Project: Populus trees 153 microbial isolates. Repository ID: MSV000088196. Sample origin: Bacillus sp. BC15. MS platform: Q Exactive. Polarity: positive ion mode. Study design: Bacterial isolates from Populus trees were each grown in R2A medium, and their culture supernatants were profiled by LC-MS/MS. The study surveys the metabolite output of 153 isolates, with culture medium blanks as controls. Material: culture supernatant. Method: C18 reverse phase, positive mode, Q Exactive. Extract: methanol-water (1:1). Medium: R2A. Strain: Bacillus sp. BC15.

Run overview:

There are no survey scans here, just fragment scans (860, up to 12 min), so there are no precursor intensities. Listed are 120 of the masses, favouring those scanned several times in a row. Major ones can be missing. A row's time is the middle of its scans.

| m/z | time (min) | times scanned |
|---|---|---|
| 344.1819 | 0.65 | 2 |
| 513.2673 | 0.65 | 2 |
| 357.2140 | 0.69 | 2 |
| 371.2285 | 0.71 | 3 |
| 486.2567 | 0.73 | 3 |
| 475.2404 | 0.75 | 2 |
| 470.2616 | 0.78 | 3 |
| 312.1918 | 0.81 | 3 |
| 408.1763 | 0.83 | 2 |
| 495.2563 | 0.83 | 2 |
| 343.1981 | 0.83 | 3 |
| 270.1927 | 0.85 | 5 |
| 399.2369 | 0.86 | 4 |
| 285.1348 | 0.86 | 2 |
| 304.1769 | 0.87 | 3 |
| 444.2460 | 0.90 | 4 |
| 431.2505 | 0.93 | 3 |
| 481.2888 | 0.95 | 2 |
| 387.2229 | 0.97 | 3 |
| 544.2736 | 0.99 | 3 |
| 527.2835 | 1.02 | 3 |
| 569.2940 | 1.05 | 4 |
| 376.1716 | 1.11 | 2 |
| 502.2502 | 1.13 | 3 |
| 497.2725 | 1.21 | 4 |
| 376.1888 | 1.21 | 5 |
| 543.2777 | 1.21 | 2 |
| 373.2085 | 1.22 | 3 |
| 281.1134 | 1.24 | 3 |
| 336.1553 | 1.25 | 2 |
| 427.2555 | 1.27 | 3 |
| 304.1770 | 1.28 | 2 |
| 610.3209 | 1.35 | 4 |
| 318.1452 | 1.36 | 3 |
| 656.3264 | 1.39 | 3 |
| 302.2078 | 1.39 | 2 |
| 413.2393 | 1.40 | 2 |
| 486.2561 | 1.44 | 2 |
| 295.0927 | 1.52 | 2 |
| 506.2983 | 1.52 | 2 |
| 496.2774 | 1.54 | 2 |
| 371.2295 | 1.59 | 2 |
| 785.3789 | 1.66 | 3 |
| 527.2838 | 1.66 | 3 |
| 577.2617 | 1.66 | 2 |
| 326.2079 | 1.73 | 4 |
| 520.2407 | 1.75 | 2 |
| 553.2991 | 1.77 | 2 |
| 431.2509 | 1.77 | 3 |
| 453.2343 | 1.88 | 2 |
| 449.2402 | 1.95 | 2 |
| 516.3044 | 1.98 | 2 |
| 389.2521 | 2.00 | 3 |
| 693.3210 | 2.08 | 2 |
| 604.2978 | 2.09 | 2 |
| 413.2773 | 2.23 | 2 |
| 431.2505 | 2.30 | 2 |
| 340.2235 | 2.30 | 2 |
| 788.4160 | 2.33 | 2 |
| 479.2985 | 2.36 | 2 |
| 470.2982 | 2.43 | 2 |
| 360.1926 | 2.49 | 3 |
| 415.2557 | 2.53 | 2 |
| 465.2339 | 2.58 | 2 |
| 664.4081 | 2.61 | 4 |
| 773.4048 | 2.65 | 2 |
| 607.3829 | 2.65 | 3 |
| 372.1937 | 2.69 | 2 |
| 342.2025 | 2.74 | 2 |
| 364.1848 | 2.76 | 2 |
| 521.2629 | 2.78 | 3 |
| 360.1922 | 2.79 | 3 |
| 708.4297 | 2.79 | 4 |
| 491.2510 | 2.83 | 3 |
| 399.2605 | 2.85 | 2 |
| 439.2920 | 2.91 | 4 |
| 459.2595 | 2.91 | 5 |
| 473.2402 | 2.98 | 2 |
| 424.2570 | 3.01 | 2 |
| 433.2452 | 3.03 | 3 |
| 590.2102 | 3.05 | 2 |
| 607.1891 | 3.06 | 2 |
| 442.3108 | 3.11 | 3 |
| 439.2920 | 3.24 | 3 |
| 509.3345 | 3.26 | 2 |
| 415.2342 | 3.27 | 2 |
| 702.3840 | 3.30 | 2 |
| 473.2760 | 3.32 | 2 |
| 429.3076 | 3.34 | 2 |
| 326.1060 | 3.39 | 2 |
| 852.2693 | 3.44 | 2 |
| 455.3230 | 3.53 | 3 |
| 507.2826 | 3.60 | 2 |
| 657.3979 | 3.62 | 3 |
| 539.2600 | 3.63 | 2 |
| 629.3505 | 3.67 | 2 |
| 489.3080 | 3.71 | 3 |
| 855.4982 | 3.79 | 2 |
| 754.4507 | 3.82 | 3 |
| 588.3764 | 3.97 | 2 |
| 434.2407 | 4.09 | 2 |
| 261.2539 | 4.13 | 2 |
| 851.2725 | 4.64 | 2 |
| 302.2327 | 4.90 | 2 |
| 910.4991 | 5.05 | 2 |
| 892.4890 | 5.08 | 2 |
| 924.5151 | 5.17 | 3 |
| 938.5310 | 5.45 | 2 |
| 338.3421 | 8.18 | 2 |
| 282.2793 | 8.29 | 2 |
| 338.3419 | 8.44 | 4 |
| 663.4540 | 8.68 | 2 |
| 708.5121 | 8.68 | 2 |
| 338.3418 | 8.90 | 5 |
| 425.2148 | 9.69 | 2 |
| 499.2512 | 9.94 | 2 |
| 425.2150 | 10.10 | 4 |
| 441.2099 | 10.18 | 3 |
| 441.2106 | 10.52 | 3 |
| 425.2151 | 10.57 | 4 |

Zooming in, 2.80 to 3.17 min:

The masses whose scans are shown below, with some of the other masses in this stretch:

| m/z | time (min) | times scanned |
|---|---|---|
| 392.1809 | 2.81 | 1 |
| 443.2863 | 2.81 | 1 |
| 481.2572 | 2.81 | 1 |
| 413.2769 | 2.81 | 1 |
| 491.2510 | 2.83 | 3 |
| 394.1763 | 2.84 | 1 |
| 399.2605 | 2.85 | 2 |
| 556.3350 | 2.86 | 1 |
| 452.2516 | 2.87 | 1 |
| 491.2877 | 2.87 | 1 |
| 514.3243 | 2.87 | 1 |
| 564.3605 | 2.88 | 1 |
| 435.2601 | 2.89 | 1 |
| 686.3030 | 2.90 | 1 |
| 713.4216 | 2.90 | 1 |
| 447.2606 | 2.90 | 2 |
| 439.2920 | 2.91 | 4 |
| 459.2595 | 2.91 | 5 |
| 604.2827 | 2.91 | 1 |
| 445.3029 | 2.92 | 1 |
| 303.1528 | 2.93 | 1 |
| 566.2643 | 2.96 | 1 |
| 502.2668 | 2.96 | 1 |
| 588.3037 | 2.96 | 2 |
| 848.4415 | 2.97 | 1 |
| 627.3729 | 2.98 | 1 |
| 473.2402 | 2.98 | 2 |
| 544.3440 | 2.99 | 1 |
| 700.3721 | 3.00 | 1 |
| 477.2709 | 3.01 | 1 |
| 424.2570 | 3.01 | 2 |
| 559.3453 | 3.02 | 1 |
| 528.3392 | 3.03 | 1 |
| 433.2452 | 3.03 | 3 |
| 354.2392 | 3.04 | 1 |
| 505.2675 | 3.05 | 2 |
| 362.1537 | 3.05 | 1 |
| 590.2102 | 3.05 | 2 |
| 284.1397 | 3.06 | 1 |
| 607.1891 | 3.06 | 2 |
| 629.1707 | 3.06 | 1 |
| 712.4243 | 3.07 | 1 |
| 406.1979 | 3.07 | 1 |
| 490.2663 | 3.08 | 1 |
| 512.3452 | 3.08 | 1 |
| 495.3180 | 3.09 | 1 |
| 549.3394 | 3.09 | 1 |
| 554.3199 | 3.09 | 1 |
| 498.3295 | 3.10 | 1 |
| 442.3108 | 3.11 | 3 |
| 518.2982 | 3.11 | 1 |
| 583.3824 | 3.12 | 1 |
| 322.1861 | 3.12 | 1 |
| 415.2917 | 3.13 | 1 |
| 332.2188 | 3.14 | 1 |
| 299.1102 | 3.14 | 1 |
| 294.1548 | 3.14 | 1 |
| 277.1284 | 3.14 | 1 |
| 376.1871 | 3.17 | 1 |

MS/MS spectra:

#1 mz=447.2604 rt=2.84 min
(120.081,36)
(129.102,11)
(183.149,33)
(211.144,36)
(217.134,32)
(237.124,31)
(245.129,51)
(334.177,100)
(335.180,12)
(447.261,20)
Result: Likely formula C23H34N4O5 ([M+H]+, ion C23H35N4O5+). (p = 0.98).
Fragment ions:
- m/z 183.149 C10H19N2O+
- m/z 211.144 C11H19N2O2+
- m/z 217.134 C13H17N2O+
- m/z 237.124 C12H17N2O3+
- m/z 245.129 C14H17N2O2+
- m/z 334.177 C17H24N3O4+
- m/z 447.261 precursor

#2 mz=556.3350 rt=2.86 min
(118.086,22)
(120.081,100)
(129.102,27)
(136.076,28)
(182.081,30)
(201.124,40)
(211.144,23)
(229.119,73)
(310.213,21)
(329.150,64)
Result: By mass alone: 136.076 C8H10NO+, 118.086 C5H12NO2+. Often a marker: 136.076 (tyrosine immonium); isomers are possible. No confident formula. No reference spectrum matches.

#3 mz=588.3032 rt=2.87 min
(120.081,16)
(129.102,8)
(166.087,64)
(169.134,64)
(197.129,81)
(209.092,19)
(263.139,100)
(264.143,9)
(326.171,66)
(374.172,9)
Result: Likely CC(C)C(NC(=O)C1CCCN1)C(=O)NC(CCC(=O)O)C(=O)N1CCCC1C(=O)NC(Cc1ccccc1)C(=O)O or a close isomer (C29H41N5O8, [M+H]+). (p = 0.79). Likely class: Polypeptides.
Fragment ions:
- m/z 166.087 C9H12NO2+
- m/z 169.134 C9H17N2O+
- m/z 197.129 C10H17N2O2+
- m/z 209.092 C10H13N2O3+
- m/z 263.139 C14H19N2O3+
- m/z 326.171 C15H24N3O5+
- m/z 374.172 C19H24N3O5+

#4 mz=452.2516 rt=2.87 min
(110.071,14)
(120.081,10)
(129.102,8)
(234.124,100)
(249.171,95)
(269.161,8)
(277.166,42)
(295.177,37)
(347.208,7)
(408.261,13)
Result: Ion formula probably C21H34N5O6+. (p = 0.60).
Fragment ions:
- m/z 110.071 C5H8N3+
- m/z 234.124 C12H16N3O2+
- m/z 249.171 C13H21N4O+
- m/z 269.161 C12H21N4O3+
- m/z 277.166 C14H21N4O2+
- m/z 295.177 C14H23N4O3+
- m/z 347.208 C18H27N4O3+
- m/z 408.261 C20H34N5O4+

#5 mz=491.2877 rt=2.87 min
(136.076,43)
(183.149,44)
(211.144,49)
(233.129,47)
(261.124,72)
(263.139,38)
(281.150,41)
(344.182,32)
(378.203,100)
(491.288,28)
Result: Likely formula C25H38N4O6 ([M+H]+, ion C25H39N4O6+). (p = 0.82).
Fragment ions:
- m/z 136.076 C8H10NO+
- m/z 183.149 C10H19N2O+
- m/z 211.144 C11H19N2O2+
- m/z 233.129 C13H17N2O2+
- m/z 261.124 C14H17N2O3+
- m/z 263.139 C14H19N2O3+
- m/z 281.150 C14H21N2O4+
- m/z 344.182 C15H26N3O6+
- m/z 378.203 C19H28N3O5+
- m/z 491.288 precursor

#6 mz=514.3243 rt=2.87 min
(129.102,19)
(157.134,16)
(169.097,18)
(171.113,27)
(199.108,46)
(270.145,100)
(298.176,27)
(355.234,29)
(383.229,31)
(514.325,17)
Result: Ion formula probably C24H44N5O7+. (p = 0.82).
Ranked candidates for C24H43N5O7 [M+H]+:
- CCC(C)C(NC(=O)C(NC(=O)C(NC(=O)C(C)NC(=O)C1CCCN1)C(C)O)C(C)CC)C(=O)O (in silico), p=0.08
- CC(C)CC(NC(=O)C(CC(C)C)NC(=O)C(C)NC(=O)C(NC(=O)C1CCCN1)C(C)O)C(=O)O (in silico), p=0.06
- none of these, p=0.86
Fragment ions:
- m/z 157.134 C8H17N2O+
- m/z 169.097 C8H13N2O2+
- m/z 171.113 C8H15N2O2+
- m/z 199.108 C9H15N2O3+
- m/z 270.145 C12H20N3O4+
- m/z 298.176 C14H24N3O4+
- m/z 355.234 C17H31N4O4+
- m/z 383.229 C18H31N4O5+
- m/z 514.325 precursor

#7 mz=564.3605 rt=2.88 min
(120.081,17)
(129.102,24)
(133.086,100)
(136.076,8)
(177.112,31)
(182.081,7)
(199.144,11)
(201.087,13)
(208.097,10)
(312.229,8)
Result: [M+NH4]+ of C24H50O13; best candidate, uncertain: dodecaethylene glycol, OCCOCCOCCOCCOCCOCCOCCOCCOCCOCCOCCOCCO. (p = 0.68).
Ranked candidates for C24H50O13 [M+NH4]+:
- dodecaethylene glycol, OCCOCCOCCOCCOCCOCCOCCOCCOCCOCCOCCOCCO, p=0.68
- none of these, p=0.32
Fragment ions:
- m/z 133.086 C6H13O3+
- m/z 177.112 C8H17O4+
- m/z 182.081 C9H12NO3+
- m/z 208.097 C11H14NO3+

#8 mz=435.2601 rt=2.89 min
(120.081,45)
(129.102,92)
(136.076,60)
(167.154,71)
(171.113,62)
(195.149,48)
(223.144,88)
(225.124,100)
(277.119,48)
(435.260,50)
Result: Ion formula probably C22H35N4O5+. (p = 0.59).
Fragment ions:
- m/z 136.076 C8H10NO+
- m/z 167.154 C10H19N2+
- m/z 171.113 C8H15N2O2+
- m/z 195.149 C11H19N2O+
- m/z 223.144 C12H19N2O2+
- m/z 225.124 C11H17N2O3+
- m/z 277.119 C14H17N2O4+
- m/z 435.260 precursor

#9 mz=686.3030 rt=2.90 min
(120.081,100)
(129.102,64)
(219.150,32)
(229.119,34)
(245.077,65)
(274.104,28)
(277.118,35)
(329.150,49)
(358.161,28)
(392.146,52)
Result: Likely formula C33H43N5O11 ([M+H]+, ion C33H44N5O11+). (p = 0.95).
Fragment ions:
- m/z 219.150 C13H19N2O+
- m/z 229.119 C10H17N2O4+
- m/z 245.077 C9H13N2O6+
- m/z 274.104 C10H16N3O6+
- m/z 277.118 C14H17N2O4+
- m/z 329.150 C18H21N2O4+
- m/z 358.161 C15H24N3O7+
- m/z 392.146 C18H22N3O7+

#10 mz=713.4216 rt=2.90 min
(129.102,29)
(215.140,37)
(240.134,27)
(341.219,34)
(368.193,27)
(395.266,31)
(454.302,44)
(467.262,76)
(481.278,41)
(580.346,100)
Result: No confident formula. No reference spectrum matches.

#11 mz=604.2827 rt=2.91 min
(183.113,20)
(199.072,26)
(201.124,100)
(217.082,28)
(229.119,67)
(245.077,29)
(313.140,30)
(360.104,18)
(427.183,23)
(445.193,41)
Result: Likely formula C25H41N5O12 ([M+H]+, ion C25H42N5O12+). (p = 0.99).
Fragment ions:
- m/z 183.113 C9H15N2O2+
- m/z 199.072 C8H11N2O4+
- m/z 201.124 C9H17N2O3+
- m/z 217.082 C8H13N2O5+
- m/z 229.119 C10H17N2O4+
- m/z 245.077 C9H13N2O6+
- m/z 313.140 C14H21N2O6+
- m/z 360.104 C13H18N3O9+
- m/z 445.193 C18H29N4O9+

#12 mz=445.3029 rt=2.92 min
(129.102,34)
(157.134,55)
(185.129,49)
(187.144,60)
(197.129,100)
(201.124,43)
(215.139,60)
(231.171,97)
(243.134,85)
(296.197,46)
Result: Ion formula probably C21H41N4O6+. (p = 0.54).
Fragment ions:
- m/z 157.134 C8H17N2O+
- m/z 185.129 C9H17N2O2+
- m/z 187.144 C9H19N2O2+
- m/z 197.129 C10H17N2O2+
- m/z 201.124 C9H17N2O3+
- m/z 215.139 C10H19N2O3+
- m/z 231.171 C11H23N2O3+
- m/z 243.134 C11H19N2O4+
- m/z 296.197 C15H26N3O3+

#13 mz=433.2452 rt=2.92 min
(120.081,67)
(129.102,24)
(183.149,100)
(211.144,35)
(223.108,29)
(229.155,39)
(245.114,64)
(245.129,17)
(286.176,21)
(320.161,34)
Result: Likely formula C22H32N4O5 ([M+H]+, ion C22H33N4O5+). (p = 0.76).
Fragment ions:
- m/z 183.149 C10H19N2O+
- m/z 211.144 C11H19N2O2+
- m/z 223.108 C11H15N2O3+
- m/z 229.155 C11H21N2O3+
- m/z 245.114 C10H17N2O5+
- m/z 245.129 C14H17N2O2+
- m/z 286.176 C13H24N3O4+
- m/z 320.161 C16H22N3O4+

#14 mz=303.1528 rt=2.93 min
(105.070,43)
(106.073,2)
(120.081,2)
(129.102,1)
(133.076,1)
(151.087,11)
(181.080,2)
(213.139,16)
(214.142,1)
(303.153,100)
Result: Formula candidates: C17H23N2OS+ 0.84. The first would be C17H22N2OS as [M+H]+. Assuming C17H23N2OS+: peaks explained: 213.139 C14H17N2+, 151.087 C8H11N2O+, 105.070 C8H9+. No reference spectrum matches.

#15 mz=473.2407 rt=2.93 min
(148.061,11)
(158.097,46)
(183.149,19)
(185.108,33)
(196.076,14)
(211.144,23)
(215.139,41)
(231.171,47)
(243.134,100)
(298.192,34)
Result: Likely formula C24H32N4O6 ([M+H]+, ion C24H33N4O6+). A better scan would help confirm this. (p = 0.81).
Fragment ions:
- m/z 148.061 C5H10NO4+
- m/z 158.097 C11H12N+
- m/z 183.149 C10H19N2O+
- m/z 185.108 C12H13N2+
- m/z 196.076 C13H10NO+
- m/z 211.144 C11H19N2O2+
- m/z 215.139 C10H19N2O3+
- m/z 231.171 C11H23N2O3+
- m/z 243.134 C11H19N2O4+
- m/z 298.192 C18H24N3O+

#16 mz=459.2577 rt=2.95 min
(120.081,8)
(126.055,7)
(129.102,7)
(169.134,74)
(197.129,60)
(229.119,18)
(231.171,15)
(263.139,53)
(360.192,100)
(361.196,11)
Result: Likely formula C24H34N4O5 ([M+H]+, ion C24H35N4O5+). (p = 0.96).
Ranked candidates for C24H34N4O5 [M+H]+:
- CC(C)C(N)C(=O)N1CCCC1C(=O)N1CCCC1C(=O)NC(Cc1ccccc1)C(=O)O (in silico), p=0.23
- none of these, p=0.77
Fragment ions:
- m/z 126.055 C6H8NO2+
- m/z 169.134 C9H17N2O+
- m/z 197.129 C10H17N2O2+
- m/z 229.119 C10H17N2O4+
- m/z 231.171 C11H23N2O3+
- m/z 263.139 C14H19N2O3+
- m/z 360.192 C19H26N3O4+

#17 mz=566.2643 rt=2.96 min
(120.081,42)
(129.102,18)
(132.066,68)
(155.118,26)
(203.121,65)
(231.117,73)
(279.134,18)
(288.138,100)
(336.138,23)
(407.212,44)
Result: Ion formula probably C26H40N5O7S+. (p = 0.56).
Fragment ions:
- m/z 132.066 C5H10NO3+
- m/z 155.118 C8H15N2O+
- m/z 203.121 C9H19N2OS+
- m/z 279.134 C14H19N2O4+
- m/z 336.138 C16H22N3O3S+

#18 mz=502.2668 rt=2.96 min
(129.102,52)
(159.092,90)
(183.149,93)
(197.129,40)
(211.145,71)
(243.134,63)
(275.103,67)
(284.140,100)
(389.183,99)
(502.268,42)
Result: Likely formula C25H35N5O6 ([M+H]+, ion C25H36N5O6+). (p = 1.00). Likely class: Polypeptides.
Fragment ions:
- m/z 159.092 C10H11N2+
- m/z 183.149 C10H19N2O+
- m/z 197.129 C10H17N2O2+
- m/z 211.145 C11H19N2O2+
- m/z 243.134 C11H19N2O4+
- m/z 275.103 C14H15N2O4+
- m/z 284.140 C16H18N3O2+
- m/z 389.183 C19H25N4O5+
- m/z 502.268 precursor

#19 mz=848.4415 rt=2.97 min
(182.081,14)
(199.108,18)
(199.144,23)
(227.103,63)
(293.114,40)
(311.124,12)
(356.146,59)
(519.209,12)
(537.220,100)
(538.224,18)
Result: No confident formula. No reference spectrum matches.

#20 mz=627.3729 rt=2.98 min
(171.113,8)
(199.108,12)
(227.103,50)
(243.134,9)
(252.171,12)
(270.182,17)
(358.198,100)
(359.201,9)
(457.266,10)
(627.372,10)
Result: Likely formula C29H50N6O9 ([M+H]+, ion C29H51N6O9+). (p = 0.88).
Fragment ions:
- m/z 171.113 C8H15N2O2+
- m/z 199.108 C9H15N2O3+
- m/z 227.103 C10H15N2O4+
- m/z 243.134 C11H19N2O4+
- m/z 252.171 C13H22N3O2+
- m/z 270.182 C13H24N3O3+
- m/z 358.198 C16H28N3O6+
- m/z 457.266 C21H37N4O7+
- m/z 627.372 precursor

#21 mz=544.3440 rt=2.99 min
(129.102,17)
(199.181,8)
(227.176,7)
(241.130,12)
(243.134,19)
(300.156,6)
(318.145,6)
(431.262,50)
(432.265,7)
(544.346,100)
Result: No confident formula. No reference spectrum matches.

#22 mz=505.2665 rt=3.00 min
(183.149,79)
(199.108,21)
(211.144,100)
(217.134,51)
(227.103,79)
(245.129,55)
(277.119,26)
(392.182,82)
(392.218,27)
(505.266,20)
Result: Likely formula C25H36N4O7 ([M+H]+, ion C25H37N4O7+). (p = 0.97).
Fragment ions:
- m/z 183.149 C10H19N2O+
- m/z 199.108 C9H15N2O3+
- m/z 211.144 C11H19N2O2+
- m/z 217.134 C13H17N2O+
- m/z 227.103 C10H15N2O4+
- m/z 245.129 C14H17N2O2+
- m/z 277.119 C14H17N2O4+
- m/z 392.182 C19H26N3O6+
- m/z 392.218 C20H30N3O5+
- m/z 505.266 precursor

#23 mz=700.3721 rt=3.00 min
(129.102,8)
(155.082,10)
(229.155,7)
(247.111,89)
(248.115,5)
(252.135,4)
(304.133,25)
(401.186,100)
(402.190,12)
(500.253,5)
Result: Likely formula C31H53N7O9S ([M+H]+, ion C31H54N7O9S+). (p = 0.71).
Ranked candidates for C31H53N7O9S [M+H]+:
- CSCCC(NC(=O)C1CCCN1C(=O)CNC(=O)C1CCCN1C(=O)C(NC(=O)C(NC(=O)C(N)C(C)C)C(C)O)C(C)C)C(=O)O (in silico), p=0.16
- none of these, p=0.84
Fragment ions:
- m/z 155.082 C7H11N2O2+
- m/z 229.155 C11H21N2O3+
- m/z 252.135 C12H18N3O3+
- m/z 500.253 C22H38N5O6S+

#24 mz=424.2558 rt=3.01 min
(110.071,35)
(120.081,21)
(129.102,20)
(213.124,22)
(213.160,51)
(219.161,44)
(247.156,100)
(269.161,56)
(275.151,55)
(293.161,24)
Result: Likely formula C20H33N5O5 ([M+H]+, ion C20H34N5O5+). (p = 0.94).
Fragment ions:
- m/z 110.071 C5H8N3+
- m/z 213.124 C10H17N2O3+
- m/z 213.160 C11H21N2O2+
- m/z 219.161 C12H19N4+
- m/z 247.156 C13H19N4O+
- m/z 269.161 C12H21N4O3+
- m/z 275.151 C14H19N4O2+
- m/z 293.161 C14H21N4O3+

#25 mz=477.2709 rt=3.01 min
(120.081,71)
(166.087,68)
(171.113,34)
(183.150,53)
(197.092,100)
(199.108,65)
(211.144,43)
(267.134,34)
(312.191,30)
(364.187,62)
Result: Likely formula C24H36N4O6 ([M+H]+, ion C24H37N4O6+). (p = 0.97). Likely class: Polypeptides.
Fragment ions:
- m/z 166.087 C9H12NO2+
- m/z 171.113 C8H15N2O2+
- m/z 183.150 C10H19N2O+
- m/z 197.092 C9H13N2O3+
- m/z 199.108 C9H15N2O3+
- m/z 211.144 C11H19N2O2+
- m/z 267.134 C13H19N2O4+
- m/z 312.191 C15H26N3O4+
- m/z 364.187 C18H26N3O5+

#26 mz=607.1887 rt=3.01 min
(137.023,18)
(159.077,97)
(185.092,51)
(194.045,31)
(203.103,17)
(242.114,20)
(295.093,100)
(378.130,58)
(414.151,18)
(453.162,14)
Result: Likely formula C26H30N4O13 ([M+H]+, ion C26H31N4O13+). (p = 0.96).
Ranked candidates for C26H30N4O13 [M+H]+:
- Bacillibactin C, CC(O)C(NC(=O)CNC(=O)c1cccc(O)c1O)C(=O)OC(C)C(NC(=O)CNC(=O)c1cccc(O)c1O)C(=O)O, p=0.44
- none of these, p=0.56
Fragment ions:
- m/z 137.023 C7H5O3+
- m/z 159.077 C6H11N2O3+
- m/z 185.092 C8H13N2O3+
- m/z 194.045 C9H8NO4+
- m/z 203.103 C8H15N2O4+
- m/z 242.114 C10H16N3O4+
- m/z 295.093 C13H15N2O6+
- m/z 378.130 C17H20N3O7+
- m/z 414.151 C17H24N3O9+

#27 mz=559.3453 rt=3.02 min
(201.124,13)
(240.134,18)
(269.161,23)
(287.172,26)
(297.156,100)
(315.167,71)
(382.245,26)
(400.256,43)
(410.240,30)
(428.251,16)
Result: Likely formula C25H46N6O8 ([M+H]+, ion C25H47N6O8+). (p = 0.98).
Fragment ions:
- m/z 201.124 C9H17N2O3+
- m/z 240.134 C11H18N3O3+
- m/z 269.161 C12H21N4O3+
- m/z 287.172 C12H23N4O4+
- m/z 297.156 C13H21N4O4+
- m/z 315.167 C13H23N4O5+
- m/z 400.256 C18H34N5O5+
- m/z 410.240 C19H32N5O5+
- m/z 428.251 C19H34N5O6+

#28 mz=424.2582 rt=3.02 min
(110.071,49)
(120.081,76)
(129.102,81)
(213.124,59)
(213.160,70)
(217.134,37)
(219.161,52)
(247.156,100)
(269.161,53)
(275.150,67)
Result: By mass alone: 110.071 C5H8N3+. Often a marker: 110.071 (histidine immonium); isomers are possible. No confident formula. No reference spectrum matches.

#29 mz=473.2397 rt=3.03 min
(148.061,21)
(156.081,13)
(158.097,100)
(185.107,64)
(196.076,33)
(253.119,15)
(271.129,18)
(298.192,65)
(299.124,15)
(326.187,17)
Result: Likely formula C24H32N4O6 ([M+H]+, ion C24H33N4O6+). (p = 0.96).
Fragment ions:
- m/z 148.061 C5H10NO4+
- m/z 156.081 C11H10N+
- m/z 158.097 C11H12N+
- m/z 185.107 C12H13N2+
- m/z 196.076 C13H10NO+
- m/z 253.119 C12H17N2O4+
- m/z 271.129 C12H19N2O5+
- m/z 298.192 C18H24N3O+
- m/z 299.124 C13H19N2O6+
- m/z 326.187 C19H24N3O2+

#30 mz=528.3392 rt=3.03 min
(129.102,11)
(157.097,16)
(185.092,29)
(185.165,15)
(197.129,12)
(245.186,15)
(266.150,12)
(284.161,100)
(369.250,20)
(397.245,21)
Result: Likely formula C25H45N5O7 ([M+H]+, ion C25H46N5O7+). (p = 0.98).
Fragment ions:
- m/z 157.097 C7H13N2O2+
- m/z 185.092 C8H13N2O3+
- m/z 185.165 C10H21N2O+
- m/z 197.129 C10H17N2O2+
- m/z 245.186 C12H25N2O3+
- m/z 266.150 C13H20N3O3+
- m/z 284.161 C13H22N3O4+
- m/z 369.250 C18H33N4O4+
- m/z 397.245 C19H33N4O5+

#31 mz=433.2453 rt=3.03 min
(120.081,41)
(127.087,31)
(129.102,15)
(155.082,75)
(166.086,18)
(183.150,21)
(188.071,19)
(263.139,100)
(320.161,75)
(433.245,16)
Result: Likely formula C22H32N4O5 ([M+H]+, ion C22H33N4O5+). A better scan would help confirm this. (p = 0.89).
Fragment ions:
- m/z 127.087 C6H11N2O+
- m/z 155.082 C7H11N2O2+
- m/z 166.086 C9H12NO2+
- m/z 183.150 C10H19N2O+
- m/z 188.071 C11H10NO2+
- m/z 263.139 C14H19N2O3+
- m/z 320.161 C16H22N3O4+
- m/z 433.245 precursor

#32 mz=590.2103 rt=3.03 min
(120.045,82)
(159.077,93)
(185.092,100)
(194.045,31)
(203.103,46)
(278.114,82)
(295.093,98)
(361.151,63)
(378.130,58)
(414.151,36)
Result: By mass alone: 159.077 C6H11N2O3+. Formula candidates: C29H33N3NaO9+ 0.13. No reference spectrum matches.

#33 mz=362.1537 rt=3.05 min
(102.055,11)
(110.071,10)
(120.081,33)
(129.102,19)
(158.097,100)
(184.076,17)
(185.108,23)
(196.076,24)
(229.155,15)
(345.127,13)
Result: Likely formula C18H23N3O3S ([M+H]+, ion C18H24N3O3S+). (p = 0.94).
Ranked candidates for C18H23N3O3S [M+H]+:
- CSCCC(NC(=O)C1Cc2c([nH]c3ccccc23)C(C)N1)C(=O)O (in silico), p=0.18
- none of these, p=0.82
Fragment ions:
- m/z 102.055 C4H8NO2+
- m/z 110.071 C5H8N3+
- m/z 158.097 C11H12N+
- m/z 185.108 C12H13N2+
- m/z 345.127 C18H21N2O3S+

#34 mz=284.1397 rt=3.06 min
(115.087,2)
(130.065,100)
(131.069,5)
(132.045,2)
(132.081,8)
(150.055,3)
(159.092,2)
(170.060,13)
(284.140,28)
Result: Level 2: cyclo(L-Trp-L-Pro) | C16H17N3O2 | [M+H]+ | O=C1NC(Cc2c[nH]c3ccccc23)C(=O)N2CCCC12.
Fragment ions:
- m/z 115.087 C5H11N2O+
- m/z 130.065 C9H8N+ indolylmethyl (quinolinium)
- m/z 132.081 C9H10N+ (piece *Cc1c[nH]c2ccccc12)
- m/z 159.092 C10H11N2+ tryptophan immonium
- m/z 170.060 C11H8NO+
- m/z 284.140 precursor

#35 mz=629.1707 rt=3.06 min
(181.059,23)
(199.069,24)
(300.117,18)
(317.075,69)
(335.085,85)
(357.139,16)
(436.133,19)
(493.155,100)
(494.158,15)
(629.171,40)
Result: Comes out with scan 26, and together they fit one molecule, C26H30N4O13, as [M+H]+ there and [M+Na]+ here. The ion is then C26H30N4NaO13+.
Fragment ions:
- m/z 181.059 C6H10N2NaO3+
- m/z 199.069 C6H12N2NaO4+
- m/z 300.117 C10H19N3NaO6+
- m/z 317.075 C13H14N2NaO6+
- m/z 335.085 C13H16N2NaO7+
- m/z 436.133 C17H23N3NaO9+
- m/z 493.155 C19H26N4NaO10+
- m/z 629.171 precursor

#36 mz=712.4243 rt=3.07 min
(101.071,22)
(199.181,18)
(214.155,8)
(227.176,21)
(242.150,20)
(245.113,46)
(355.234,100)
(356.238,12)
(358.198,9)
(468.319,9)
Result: Ion formula probably C33H58N7O10+. (p = 0.78).
Ranked candidates for C33H57N7O10 [M+H]+:
- CC(C)CC(NC(=O)C1CCCN1C(=O)C(CCC(=O)O)NC(=O)C(CC(C)C)NC(=O)C(CC(C)C)NC(=O)C(N)CCC(N)=O)C(=O)O (in silico), p=0.10
- none of these, p=0.90
Fragment ions:
- m/z 101.071 C4H9N2O+
- m/z 199.181 C11H23N2O+
- m/z 214.155 C10H20N3O2+
- m/z 227.176 C12H23N2O2+
- m/z 242.150 C11H20N3O3+
- m/z 245.113 C10H17N2O5+

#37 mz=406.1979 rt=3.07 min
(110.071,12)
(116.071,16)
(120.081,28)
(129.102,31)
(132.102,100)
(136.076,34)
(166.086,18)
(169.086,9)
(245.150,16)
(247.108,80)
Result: Ion formula probably C20H28N3O6+. (p = 0.57).
Fragment ions:
- m/z 110.071 C5H8N3+
- m/z 116.071 C5H10NO2+
- m/z 132.102 C6H14NO2+
- m/z 136.076 C8H10NO+
- m/z 166.086 C9H12NO2+
- m/z 169.086 C9H13O3+
- m/z 245.150 C11H21N2O4+
- m/z 247.108 C13H15N2O3+

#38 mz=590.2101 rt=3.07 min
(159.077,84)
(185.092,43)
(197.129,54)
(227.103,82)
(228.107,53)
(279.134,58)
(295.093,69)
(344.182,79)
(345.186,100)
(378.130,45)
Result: By mass alone: 159.077 C6H11N2O3+. No confident formula. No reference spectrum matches.

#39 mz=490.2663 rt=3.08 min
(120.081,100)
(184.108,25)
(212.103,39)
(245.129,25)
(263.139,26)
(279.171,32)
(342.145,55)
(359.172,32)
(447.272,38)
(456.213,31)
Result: Ion formula probably C24H36N5O6+. (p = 0.88).
Fragment ions:
- m/z 184.108 C8H14N3O2+
- m/z 212.103 C9H14N3O3+
- m/z 245.129 C14H17N2O2+
- m/z 263.139 C14H19N2O3+
- m/z 279.171 C15H23N2O3+
- m/z 342.145 C18H20N3O4+
- m/z 359.172 C18H23N4O4+

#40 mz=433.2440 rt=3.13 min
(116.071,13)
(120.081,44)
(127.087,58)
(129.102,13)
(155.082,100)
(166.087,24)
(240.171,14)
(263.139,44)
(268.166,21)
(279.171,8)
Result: Likely formula C22H32N4O5 ([M+H]+, ion C22H33N4O5+). (p = 0.97).
Fragment ions:
- m/z 116.071 C5H10NO2+
- m/z 127.087 C6H11N2O+
- m/z 155.082 C7H11N2O2+
- m/z 166.087 C9H12NO2+
- m/z 240.171 C12H22N3O2+
- m/z 263.139 C14H19N2O3+
- m/z 268.166 C13H22N3O3+
- m/z 279.171 C15H23N2O3+

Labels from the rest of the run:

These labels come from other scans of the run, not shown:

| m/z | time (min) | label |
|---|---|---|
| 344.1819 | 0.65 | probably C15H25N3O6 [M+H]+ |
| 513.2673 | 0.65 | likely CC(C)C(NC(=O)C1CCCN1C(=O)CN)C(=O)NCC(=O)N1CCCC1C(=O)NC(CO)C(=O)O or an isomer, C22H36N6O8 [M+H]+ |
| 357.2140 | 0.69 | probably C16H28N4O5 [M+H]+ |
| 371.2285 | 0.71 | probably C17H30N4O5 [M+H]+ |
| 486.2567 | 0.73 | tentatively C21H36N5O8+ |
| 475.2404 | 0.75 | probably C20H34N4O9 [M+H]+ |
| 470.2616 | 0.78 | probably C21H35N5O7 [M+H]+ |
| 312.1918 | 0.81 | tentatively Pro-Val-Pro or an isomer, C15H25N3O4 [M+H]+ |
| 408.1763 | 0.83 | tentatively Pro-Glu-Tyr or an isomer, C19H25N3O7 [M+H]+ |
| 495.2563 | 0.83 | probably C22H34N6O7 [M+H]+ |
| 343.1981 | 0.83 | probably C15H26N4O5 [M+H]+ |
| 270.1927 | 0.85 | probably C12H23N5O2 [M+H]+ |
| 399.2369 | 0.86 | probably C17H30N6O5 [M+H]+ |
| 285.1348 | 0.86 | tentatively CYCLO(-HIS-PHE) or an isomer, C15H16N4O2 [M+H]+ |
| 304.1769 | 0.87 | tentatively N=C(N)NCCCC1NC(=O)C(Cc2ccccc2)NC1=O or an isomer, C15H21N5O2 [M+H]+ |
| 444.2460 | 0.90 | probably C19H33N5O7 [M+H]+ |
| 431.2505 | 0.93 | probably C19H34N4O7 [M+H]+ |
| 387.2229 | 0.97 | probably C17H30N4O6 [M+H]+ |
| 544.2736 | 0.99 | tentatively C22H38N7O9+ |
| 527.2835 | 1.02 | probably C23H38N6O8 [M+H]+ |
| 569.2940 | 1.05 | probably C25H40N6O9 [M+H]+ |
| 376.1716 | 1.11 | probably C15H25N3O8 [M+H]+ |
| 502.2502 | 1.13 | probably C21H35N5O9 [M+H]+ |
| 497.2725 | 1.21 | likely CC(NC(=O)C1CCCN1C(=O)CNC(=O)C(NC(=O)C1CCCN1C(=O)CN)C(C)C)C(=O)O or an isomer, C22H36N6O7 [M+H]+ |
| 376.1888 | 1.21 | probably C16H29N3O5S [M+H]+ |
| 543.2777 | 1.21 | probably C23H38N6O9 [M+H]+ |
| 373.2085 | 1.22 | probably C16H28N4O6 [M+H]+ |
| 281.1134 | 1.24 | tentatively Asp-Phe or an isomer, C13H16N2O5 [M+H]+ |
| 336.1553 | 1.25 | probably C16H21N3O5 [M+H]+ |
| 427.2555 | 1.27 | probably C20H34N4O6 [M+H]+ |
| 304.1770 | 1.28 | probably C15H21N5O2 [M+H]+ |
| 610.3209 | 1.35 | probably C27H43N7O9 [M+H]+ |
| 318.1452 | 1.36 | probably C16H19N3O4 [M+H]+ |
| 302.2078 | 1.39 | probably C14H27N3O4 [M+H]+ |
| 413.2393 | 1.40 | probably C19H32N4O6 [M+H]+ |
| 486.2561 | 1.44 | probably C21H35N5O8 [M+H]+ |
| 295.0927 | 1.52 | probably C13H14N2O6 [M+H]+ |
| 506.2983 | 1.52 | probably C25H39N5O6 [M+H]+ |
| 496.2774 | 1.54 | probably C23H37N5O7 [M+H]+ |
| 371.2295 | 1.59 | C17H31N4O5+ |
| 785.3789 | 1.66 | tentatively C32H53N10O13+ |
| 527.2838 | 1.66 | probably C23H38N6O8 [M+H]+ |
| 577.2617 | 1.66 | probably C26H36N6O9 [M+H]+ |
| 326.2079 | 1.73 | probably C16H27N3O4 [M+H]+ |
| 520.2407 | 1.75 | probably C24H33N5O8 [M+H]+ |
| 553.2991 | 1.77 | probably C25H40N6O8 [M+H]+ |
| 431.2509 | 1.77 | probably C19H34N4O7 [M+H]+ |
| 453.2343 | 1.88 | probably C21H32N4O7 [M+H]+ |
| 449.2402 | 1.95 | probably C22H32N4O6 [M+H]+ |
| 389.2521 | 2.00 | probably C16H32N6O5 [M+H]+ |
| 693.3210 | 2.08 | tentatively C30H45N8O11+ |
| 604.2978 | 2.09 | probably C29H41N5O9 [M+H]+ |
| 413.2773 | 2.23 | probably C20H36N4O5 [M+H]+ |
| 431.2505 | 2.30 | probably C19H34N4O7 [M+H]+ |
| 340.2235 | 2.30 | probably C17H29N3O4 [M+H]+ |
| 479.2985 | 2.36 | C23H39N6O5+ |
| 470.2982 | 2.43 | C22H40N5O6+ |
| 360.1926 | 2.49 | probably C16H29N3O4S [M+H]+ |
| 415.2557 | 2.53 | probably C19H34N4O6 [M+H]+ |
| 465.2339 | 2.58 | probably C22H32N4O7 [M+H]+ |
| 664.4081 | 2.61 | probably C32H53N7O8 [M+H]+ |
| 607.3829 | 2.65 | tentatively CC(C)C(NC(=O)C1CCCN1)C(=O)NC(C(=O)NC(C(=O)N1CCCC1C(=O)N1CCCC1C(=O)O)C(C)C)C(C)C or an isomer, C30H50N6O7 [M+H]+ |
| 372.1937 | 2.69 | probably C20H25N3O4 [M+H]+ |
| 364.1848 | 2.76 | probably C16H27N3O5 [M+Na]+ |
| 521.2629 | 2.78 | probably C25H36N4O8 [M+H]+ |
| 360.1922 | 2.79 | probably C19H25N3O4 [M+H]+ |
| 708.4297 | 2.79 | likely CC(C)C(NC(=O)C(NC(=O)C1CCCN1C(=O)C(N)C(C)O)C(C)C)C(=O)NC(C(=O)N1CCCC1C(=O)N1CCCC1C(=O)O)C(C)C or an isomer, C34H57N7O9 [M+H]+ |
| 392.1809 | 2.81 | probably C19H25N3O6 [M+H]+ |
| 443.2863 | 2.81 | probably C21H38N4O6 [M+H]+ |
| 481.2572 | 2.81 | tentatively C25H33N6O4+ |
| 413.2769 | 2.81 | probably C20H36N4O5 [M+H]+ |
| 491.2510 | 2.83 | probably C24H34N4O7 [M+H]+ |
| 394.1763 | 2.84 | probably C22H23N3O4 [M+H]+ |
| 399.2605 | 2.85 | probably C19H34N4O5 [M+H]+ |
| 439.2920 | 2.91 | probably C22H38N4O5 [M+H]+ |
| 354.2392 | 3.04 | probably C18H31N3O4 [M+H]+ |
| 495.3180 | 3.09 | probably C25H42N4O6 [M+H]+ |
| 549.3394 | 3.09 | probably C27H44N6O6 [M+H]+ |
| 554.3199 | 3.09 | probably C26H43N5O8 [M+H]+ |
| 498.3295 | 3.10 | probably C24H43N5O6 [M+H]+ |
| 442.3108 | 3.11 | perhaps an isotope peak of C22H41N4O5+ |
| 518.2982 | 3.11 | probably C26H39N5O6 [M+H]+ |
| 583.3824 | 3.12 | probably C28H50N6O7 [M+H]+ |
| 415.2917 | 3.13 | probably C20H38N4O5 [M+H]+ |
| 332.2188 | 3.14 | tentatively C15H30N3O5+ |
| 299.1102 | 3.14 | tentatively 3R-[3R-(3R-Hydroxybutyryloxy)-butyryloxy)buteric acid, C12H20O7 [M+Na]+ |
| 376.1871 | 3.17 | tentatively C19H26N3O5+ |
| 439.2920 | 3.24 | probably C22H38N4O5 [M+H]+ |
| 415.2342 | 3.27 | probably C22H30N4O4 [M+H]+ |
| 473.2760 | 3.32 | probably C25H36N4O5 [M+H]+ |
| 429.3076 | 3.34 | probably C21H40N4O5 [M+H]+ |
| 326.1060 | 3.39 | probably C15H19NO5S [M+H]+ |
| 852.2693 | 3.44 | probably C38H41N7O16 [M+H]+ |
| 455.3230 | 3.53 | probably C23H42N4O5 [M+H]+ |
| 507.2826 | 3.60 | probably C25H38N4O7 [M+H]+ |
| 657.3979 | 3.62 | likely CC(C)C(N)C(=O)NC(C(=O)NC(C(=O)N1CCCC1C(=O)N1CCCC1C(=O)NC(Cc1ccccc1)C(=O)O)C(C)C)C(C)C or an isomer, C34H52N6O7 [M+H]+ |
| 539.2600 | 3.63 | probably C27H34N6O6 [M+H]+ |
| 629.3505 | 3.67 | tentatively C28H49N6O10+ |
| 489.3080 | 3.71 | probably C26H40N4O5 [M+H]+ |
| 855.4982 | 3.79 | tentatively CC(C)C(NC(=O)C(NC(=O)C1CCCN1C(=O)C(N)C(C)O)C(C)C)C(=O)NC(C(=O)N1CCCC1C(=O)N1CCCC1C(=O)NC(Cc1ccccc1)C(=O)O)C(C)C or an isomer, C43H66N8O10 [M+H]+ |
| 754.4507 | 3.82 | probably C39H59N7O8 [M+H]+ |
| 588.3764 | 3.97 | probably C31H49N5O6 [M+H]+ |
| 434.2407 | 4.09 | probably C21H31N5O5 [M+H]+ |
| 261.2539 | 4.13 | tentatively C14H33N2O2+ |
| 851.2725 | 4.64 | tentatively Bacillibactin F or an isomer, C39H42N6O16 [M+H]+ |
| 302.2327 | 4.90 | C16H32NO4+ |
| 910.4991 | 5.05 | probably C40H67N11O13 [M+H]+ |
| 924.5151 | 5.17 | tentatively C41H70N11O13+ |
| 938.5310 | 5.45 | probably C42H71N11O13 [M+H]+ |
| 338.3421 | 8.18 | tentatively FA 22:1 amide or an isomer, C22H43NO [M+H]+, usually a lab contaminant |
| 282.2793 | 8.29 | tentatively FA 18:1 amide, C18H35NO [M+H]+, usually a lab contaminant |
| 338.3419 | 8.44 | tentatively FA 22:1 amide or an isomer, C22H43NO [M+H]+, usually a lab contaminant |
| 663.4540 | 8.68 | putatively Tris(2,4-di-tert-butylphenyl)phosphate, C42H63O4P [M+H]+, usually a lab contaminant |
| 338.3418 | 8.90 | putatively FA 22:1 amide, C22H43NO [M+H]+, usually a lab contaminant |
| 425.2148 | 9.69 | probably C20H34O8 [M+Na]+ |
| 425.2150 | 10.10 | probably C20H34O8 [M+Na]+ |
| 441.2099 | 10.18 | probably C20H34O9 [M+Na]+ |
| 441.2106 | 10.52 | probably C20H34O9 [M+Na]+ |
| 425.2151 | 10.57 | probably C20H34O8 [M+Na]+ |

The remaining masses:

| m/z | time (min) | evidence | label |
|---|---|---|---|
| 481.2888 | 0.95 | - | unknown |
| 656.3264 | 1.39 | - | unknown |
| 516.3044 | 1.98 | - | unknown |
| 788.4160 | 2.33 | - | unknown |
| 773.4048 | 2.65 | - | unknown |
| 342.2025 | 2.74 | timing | probably [M+H]+ of the molecule that gives 364.1848 (C16H27N3O5) |
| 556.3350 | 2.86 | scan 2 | unknown |
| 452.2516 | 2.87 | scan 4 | tentatively C21H34N5O6+ |
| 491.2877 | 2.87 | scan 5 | probably C25H38N4O6 [M+H]+ |
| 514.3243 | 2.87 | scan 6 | tentatively C24H44N5O7+ |
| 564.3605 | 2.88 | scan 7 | tentatively dodecaethylene glycol, C24H50O13 [M+NH4]+, usually a lab contaminant |
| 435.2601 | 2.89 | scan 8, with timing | tentatively C22H35N4O5+, though it may just be [M+Na]+ of the molecule that gives 413.2769 (C20H36N4O5) |
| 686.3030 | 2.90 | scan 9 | probably C33H43N5O11 [M+H]+ |
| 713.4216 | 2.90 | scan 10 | unknown |
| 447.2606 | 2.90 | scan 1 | probably C23H34N4O5 [M+H]+ |
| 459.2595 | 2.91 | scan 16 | probably C24H34N4O5 [M+H]+ |
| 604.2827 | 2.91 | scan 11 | probably C25H41N5O12 [M+H]+ |
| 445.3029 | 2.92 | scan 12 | tentatively C21H41N4O6+ |
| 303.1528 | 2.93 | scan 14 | unknown |
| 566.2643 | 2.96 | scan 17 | tentatively C26H40N5O7S+ |
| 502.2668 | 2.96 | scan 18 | probably C25H35N5O6 [M+H]+ |
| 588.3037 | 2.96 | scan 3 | likely CC(C)C(NC(=O)C1CCCN1)C(=O)NC(CCC(=O)O)C(=O)N1CCCC1C(=O)NC(Cc1ccccc1)C(=O)O or an isomer, C29H41N5O8 [M+H]+ |
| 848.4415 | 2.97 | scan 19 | unknown |
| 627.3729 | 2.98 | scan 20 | probably C29H50N6O9 [M+H]+ |
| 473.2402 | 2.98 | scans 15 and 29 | probably C24H32N4O6 [M+H]+ |
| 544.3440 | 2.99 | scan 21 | unknown |
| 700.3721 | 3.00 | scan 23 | probably C31H53N7O9S [M+H]+ |
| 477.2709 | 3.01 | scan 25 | probably C24H36N4O6 [M+H]+ |
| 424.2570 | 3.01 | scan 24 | probably C20H33N5O5 [M+H]+ |
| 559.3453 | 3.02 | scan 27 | probably C25H46N6O8 [M+H]+ |
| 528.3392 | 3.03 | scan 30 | probably C25H45N5O7 [M+H]+ |
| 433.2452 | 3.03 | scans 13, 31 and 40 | probably C22H32N4O5 [M+H]+ |
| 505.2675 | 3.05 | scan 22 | probably C25H36N4O7 [M+H]+ |
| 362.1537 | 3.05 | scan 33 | probably C18H23N3O3S [M+H]+ |
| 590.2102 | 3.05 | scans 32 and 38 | unknown |
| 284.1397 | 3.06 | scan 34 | putatively cyclo(L-Trp-L-Pro), C16H17N3O2 [M+H]+ |
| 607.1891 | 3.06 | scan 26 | probably C26H30N4O13 [M+H]+ |
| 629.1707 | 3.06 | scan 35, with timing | probably [M+Na]+ of the molecule that gives 607.1891 (C26H30N4O13) |
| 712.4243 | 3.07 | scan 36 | tentatively C33H58N7O10+ |
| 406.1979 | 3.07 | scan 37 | tentatively C20H28N3O6+ |
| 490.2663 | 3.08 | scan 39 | tentatively C24H36N5O6+ |
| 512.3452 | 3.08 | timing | probably [M+NH4]+ of the molecule that gives 495.3180 (C25H42N4O6) |
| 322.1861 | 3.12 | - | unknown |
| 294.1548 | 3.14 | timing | probably [M+NH4]+ of the molecule that gives 299.1102 (C12H20O7) |
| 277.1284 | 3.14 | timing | probably [M+H]+ of the molecule that gives 299.1102 (C12H20O7) |
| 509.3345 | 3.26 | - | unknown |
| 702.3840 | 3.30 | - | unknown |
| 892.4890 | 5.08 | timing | probably [M+H-H2O]+ of the molecule that gives 910.4991 (C40H67N11O13) |
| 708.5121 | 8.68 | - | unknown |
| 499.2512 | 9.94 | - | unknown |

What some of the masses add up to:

- At 2.76 min, 2 masses probably come from one molecule, C16H27N3O5: 364.1848 [M+Na]+ and 342.2025 [M+H]+.
- At 3.06 min, 2 masses probably come from one molecule, C26H30N4O13: 607.1891 [M+H]+ and 629.1707 [M+Na]+.
- At 3.09 min, 2 masses probably come from one molecule, C25H42N4O6: 495.3180 [M+H]+ and 512.3452 [M+NH4]+.
- At 3.14 min, 3 masses probably come from one molecule, tentatively 3R-[3R-(3R-Hydroxybutyryloxy)-butyryloxy)buteric acid (C12H20O7): 299.1102 [M+Na]+, 277.1284 [M+H]+ and 294.1548 [M+NH4]+.
- At 5.05 min, 2 masses probably come from one molecule, C40H67N11O13: 910.4991 [M+H]+ and 892.4890 [M+H-H2O]+.